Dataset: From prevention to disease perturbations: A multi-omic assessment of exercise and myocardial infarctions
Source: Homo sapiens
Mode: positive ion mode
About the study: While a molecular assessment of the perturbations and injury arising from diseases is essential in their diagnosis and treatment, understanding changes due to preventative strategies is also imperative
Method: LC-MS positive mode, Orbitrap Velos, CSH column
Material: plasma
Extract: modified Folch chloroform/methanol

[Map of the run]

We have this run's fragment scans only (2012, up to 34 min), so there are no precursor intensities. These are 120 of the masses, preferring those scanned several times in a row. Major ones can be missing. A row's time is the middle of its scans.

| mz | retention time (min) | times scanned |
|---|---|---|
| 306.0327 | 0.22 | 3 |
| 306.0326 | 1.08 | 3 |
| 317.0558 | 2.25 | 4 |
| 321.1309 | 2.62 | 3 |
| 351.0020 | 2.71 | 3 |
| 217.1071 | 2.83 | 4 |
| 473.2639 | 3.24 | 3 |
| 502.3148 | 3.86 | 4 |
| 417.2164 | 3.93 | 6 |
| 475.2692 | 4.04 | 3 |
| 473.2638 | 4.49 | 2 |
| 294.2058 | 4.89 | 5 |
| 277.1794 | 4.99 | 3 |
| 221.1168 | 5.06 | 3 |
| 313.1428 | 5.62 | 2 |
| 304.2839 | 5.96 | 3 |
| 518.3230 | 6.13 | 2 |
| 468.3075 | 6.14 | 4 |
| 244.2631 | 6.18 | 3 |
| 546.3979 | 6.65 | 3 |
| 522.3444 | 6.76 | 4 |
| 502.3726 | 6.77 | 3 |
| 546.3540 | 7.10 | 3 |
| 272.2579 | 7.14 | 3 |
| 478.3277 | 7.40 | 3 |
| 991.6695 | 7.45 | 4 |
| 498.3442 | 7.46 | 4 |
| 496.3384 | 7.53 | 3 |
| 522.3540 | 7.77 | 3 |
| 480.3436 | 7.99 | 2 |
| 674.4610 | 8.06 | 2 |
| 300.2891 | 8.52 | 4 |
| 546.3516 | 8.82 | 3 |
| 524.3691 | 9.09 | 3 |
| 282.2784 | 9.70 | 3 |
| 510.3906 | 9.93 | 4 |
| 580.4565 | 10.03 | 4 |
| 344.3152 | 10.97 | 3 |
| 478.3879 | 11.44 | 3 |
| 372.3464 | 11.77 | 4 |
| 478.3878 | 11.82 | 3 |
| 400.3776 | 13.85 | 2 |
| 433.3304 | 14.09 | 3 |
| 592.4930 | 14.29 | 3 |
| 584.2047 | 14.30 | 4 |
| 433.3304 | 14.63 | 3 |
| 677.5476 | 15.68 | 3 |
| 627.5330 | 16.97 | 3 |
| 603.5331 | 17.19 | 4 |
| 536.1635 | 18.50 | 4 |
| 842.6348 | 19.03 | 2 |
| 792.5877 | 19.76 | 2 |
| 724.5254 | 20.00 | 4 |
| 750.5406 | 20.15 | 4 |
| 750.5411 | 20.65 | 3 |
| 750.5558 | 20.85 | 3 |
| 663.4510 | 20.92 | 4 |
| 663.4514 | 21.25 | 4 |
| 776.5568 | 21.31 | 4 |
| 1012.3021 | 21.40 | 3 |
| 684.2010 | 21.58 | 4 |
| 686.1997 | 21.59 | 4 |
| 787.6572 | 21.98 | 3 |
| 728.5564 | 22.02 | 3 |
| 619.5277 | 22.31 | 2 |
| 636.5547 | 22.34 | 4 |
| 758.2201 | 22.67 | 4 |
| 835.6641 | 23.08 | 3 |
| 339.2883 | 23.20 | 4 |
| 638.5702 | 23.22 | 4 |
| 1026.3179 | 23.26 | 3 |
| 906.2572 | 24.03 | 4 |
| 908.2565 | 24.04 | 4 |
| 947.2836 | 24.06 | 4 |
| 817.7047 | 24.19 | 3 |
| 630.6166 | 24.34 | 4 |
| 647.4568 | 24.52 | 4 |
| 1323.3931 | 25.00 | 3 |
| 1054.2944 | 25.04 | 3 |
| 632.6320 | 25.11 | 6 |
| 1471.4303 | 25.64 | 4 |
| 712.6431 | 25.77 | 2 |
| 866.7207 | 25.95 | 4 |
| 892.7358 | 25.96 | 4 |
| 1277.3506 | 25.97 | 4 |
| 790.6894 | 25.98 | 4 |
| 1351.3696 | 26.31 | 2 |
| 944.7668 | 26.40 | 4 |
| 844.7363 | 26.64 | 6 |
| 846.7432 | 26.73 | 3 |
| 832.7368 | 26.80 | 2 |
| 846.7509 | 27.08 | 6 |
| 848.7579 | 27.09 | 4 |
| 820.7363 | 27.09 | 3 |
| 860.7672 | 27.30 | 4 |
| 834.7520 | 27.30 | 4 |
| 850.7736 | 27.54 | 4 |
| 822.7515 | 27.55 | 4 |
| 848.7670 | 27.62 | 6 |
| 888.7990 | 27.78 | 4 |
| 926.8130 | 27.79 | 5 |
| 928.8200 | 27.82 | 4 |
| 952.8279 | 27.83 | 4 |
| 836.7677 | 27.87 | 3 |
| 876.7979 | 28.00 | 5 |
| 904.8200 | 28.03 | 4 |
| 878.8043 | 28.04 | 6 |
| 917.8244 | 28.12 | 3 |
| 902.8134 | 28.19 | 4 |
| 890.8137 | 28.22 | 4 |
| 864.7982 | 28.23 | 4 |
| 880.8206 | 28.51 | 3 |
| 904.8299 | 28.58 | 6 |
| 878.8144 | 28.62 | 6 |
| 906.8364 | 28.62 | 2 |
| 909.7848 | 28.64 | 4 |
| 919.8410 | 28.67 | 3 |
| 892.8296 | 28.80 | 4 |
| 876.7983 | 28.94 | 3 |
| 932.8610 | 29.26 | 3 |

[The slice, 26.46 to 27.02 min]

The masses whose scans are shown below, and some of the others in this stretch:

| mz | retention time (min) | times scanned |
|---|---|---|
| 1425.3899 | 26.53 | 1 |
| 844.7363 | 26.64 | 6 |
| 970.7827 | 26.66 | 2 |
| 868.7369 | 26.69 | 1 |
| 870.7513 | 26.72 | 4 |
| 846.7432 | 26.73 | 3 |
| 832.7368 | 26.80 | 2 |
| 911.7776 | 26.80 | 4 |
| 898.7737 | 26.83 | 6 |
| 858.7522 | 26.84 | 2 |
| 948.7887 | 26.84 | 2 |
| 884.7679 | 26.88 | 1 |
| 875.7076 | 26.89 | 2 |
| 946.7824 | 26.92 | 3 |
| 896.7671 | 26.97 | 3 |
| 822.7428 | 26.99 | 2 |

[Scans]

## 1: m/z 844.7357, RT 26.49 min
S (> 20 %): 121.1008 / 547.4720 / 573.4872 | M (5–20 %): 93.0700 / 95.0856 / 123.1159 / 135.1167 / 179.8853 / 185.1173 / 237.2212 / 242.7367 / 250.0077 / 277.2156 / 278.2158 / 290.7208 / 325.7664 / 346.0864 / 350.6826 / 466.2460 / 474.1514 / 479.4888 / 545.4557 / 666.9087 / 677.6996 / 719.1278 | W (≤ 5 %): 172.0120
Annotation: Fragments: 573.4872 C37H65O4+, 547.4720 C35H63O4+, 277.2156 C18H29O2+, 237.2212 C16H29O+, 135.1167 C10H15+, 121.1008 C9H13+. Level 3: TG 50:4 | C53H94O6 | [M+NH4]+.

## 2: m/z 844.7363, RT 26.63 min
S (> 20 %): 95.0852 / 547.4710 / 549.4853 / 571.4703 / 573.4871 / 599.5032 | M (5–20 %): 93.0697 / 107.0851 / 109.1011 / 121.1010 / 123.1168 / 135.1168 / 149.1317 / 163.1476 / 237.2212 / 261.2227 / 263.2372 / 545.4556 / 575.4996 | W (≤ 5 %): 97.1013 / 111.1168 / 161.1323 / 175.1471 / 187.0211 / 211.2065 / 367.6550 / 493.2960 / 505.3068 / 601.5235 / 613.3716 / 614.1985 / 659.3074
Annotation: Assigned product ions: 599.5032 C39H67O4+, 547.4710 C35H63O4+. Level 3: TG 50:4 | C53H94O6 | [M+NH4]+. Sum composition; the individual chains are not resolved.

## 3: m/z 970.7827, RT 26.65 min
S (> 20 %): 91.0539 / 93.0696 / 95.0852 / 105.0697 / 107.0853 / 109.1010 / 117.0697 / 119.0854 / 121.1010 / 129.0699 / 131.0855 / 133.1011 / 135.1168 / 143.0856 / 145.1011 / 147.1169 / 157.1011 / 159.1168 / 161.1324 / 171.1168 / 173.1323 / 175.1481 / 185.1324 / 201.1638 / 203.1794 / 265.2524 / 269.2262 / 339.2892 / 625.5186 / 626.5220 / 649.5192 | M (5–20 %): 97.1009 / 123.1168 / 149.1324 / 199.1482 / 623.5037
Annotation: Peaks explained: 625.5186 C41H69O4+, 339.2892 C21H39O3+, 131.0855 C10H11+, 119.0854 C9H11+, 95.0852 C7H11+, 91.0539 C7H7+. [M+NH4]+ of TG 60:11, C63H100O6 (rule-based lipid annotation).

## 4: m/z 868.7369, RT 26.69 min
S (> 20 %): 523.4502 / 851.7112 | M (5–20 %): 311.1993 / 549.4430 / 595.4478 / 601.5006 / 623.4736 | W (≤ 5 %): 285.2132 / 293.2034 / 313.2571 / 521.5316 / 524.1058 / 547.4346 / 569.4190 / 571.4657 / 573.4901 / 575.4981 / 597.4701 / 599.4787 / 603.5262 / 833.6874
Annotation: Tentative composition C55H98NO6+.

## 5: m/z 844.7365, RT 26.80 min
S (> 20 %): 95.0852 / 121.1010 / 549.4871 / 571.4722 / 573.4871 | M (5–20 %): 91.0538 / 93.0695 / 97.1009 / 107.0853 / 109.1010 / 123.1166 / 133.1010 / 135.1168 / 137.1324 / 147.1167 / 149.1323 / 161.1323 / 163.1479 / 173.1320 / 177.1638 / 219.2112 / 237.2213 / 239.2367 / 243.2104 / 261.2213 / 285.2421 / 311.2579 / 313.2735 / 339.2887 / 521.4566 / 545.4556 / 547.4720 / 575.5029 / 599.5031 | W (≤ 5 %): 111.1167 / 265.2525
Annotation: Assigned ions: 573.4871 C37H65O4+, 571.4722 C37H63O4+, 549.4871 C35H65O4+, 313.2735 C19H37O3+, 121.1010 C9H13+, 95.0852 C7H11+. Level 3: TG 50:4 | C53H94O6 | [M+NH4]+.

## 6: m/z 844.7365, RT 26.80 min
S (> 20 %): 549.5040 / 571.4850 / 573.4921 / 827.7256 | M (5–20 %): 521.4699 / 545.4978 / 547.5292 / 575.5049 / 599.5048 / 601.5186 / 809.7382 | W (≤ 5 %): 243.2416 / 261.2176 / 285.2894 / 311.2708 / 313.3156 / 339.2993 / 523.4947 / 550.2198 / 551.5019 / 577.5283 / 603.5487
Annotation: Tentative composition C53H98NO6+.

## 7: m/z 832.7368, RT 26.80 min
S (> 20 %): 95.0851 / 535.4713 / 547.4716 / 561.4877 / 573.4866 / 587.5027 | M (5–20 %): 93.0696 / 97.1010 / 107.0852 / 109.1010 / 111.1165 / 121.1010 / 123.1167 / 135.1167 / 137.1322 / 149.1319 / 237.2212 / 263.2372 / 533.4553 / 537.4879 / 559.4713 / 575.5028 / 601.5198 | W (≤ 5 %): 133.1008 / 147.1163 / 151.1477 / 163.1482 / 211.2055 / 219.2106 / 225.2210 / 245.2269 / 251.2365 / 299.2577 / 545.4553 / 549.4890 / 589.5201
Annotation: triacylglycerol; TG 49:3; C52H94O6; [M+NH4]+.

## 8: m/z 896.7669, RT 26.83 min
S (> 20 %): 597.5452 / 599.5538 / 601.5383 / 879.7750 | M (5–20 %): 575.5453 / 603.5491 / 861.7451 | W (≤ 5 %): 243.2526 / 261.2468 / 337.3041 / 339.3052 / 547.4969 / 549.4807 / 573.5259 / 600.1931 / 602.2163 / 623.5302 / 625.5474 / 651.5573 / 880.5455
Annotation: Fragments: 603.5491 C43H71O+, 601.5383 C36H73O6+, 597.5452 C37H73O5+. Tentative composition C57H102NO6+.

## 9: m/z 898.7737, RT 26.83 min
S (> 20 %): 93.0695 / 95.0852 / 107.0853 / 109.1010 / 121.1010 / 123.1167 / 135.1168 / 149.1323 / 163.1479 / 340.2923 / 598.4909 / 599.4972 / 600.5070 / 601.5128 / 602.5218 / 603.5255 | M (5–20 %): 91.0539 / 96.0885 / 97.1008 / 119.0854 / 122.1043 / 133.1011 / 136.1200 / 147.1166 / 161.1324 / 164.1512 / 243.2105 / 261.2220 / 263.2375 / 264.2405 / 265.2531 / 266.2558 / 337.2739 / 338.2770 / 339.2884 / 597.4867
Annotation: The ion is C57H102NO6+. The selected precursor is its M+2 isotope peak.

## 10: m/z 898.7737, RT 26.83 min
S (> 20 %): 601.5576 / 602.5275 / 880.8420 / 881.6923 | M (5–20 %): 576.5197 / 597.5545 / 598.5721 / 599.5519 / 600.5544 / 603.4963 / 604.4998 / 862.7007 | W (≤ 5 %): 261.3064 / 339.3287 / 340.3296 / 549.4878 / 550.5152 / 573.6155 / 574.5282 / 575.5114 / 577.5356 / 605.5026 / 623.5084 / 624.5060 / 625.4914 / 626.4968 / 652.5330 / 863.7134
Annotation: The ion is C57H102NO6+. The selected precursor is its M+2 isotope peak.

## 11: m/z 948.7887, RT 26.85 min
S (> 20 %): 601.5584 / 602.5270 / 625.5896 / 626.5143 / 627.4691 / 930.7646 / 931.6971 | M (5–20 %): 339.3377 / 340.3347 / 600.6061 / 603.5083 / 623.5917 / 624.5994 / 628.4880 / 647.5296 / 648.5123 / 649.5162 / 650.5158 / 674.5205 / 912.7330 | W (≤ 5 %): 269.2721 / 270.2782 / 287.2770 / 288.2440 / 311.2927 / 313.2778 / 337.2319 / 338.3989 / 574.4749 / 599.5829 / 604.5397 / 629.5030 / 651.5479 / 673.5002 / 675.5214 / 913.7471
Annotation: Tentative composition C61H104NO6+. The selected precursor is its M+2 isotope peak. (p = 0.79)

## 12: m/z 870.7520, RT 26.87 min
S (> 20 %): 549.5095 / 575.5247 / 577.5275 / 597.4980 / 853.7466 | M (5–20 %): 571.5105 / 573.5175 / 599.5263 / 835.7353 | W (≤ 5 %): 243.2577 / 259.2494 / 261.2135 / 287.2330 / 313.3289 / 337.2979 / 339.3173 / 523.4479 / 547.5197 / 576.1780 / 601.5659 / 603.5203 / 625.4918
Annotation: Tentative composition C55H100NO6+.

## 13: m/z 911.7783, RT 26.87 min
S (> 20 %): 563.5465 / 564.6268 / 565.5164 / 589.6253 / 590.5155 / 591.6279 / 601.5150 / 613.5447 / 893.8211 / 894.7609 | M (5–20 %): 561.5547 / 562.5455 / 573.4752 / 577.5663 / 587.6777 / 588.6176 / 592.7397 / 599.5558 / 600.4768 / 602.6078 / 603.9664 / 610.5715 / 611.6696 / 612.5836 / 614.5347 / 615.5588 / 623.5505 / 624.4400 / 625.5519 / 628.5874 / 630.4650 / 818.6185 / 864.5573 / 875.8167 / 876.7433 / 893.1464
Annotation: Tentative composition C57H103N2O6+. Another ion of the same compound would help confirm this.

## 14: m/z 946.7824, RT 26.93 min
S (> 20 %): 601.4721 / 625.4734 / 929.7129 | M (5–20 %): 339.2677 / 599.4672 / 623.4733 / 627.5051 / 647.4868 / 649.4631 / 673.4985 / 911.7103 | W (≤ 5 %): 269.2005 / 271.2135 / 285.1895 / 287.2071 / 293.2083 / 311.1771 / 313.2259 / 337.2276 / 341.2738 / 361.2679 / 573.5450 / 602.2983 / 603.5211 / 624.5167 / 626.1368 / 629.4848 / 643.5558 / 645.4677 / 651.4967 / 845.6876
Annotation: Tentative composition C61H104NO6+.

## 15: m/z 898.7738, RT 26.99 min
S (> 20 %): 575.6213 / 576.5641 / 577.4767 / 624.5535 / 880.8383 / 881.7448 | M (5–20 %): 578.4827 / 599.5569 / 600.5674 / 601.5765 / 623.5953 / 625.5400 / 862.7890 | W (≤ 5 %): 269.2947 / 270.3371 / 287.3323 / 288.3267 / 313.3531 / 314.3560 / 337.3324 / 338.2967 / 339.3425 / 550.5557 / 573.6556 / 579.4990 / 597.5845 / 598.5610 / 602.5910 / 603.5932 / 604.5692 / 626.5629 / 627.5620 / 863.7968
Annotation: Tentative composition C57H102NO6+. The selected precursor is its M+2 isotope peak. (p = 0.62)

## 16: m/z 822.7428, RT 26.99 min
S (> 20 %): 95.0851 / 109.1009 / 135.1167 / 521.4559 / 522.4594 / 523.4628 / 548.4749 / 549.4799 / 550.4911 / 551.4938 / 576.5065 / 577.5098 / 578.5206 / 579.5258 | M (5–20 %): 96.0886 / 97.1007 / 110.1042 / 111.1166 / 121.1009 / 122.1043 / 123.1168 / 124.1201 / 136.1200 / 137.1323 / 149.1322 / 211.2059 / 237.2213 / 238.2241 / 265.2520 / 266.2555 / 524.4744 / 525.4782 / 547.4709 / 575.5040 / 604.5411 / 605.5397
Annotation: The ion is C51H98NO6+. The selected precursor is its M+2 isotope peak.

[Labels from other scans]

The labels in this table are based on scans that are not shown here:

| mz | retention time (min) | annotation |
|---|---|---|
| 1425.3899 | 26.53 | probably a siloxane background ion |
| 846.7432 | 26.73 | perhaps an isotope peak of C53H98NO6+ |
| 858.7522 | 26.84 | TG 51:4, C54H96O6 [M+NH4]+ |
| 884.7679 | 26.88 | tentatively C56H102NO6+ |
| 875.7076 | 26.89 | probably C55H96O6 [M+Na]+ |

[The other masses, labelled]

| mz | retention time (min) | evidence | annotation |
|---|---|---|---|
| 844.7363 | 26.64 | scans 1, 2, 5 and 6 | TG 50:4, C53H94O6 [M+NH4]+ |
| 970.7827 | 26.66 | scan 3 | TG 60:11, C63H100O6 [M+NH4]+ |
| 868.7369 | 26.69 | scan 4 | tentatively C55H98NO6+ |
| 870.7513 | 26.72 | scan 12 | tentatively C55H100NO6+ |
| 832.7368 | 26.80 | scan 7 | TG 49:3, C52H94O6 [M+NH4]+ |
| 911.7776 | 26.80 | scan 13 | tentatively C57H103N2O6+ |
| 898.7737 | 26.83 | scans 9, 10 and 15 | perhaps an isotope peak of C57H102NO6+ |
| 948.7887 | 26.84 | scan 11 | perhaps an isotope peak of C61H104NO6+ |
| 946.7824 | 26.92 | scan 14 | tentatively C61H104NO6+ |
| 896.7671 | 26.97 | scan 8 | tentatively C57H102NO6+ |
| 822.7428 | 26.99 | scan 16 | perhaps an isotope peak of C51H98NO6+ |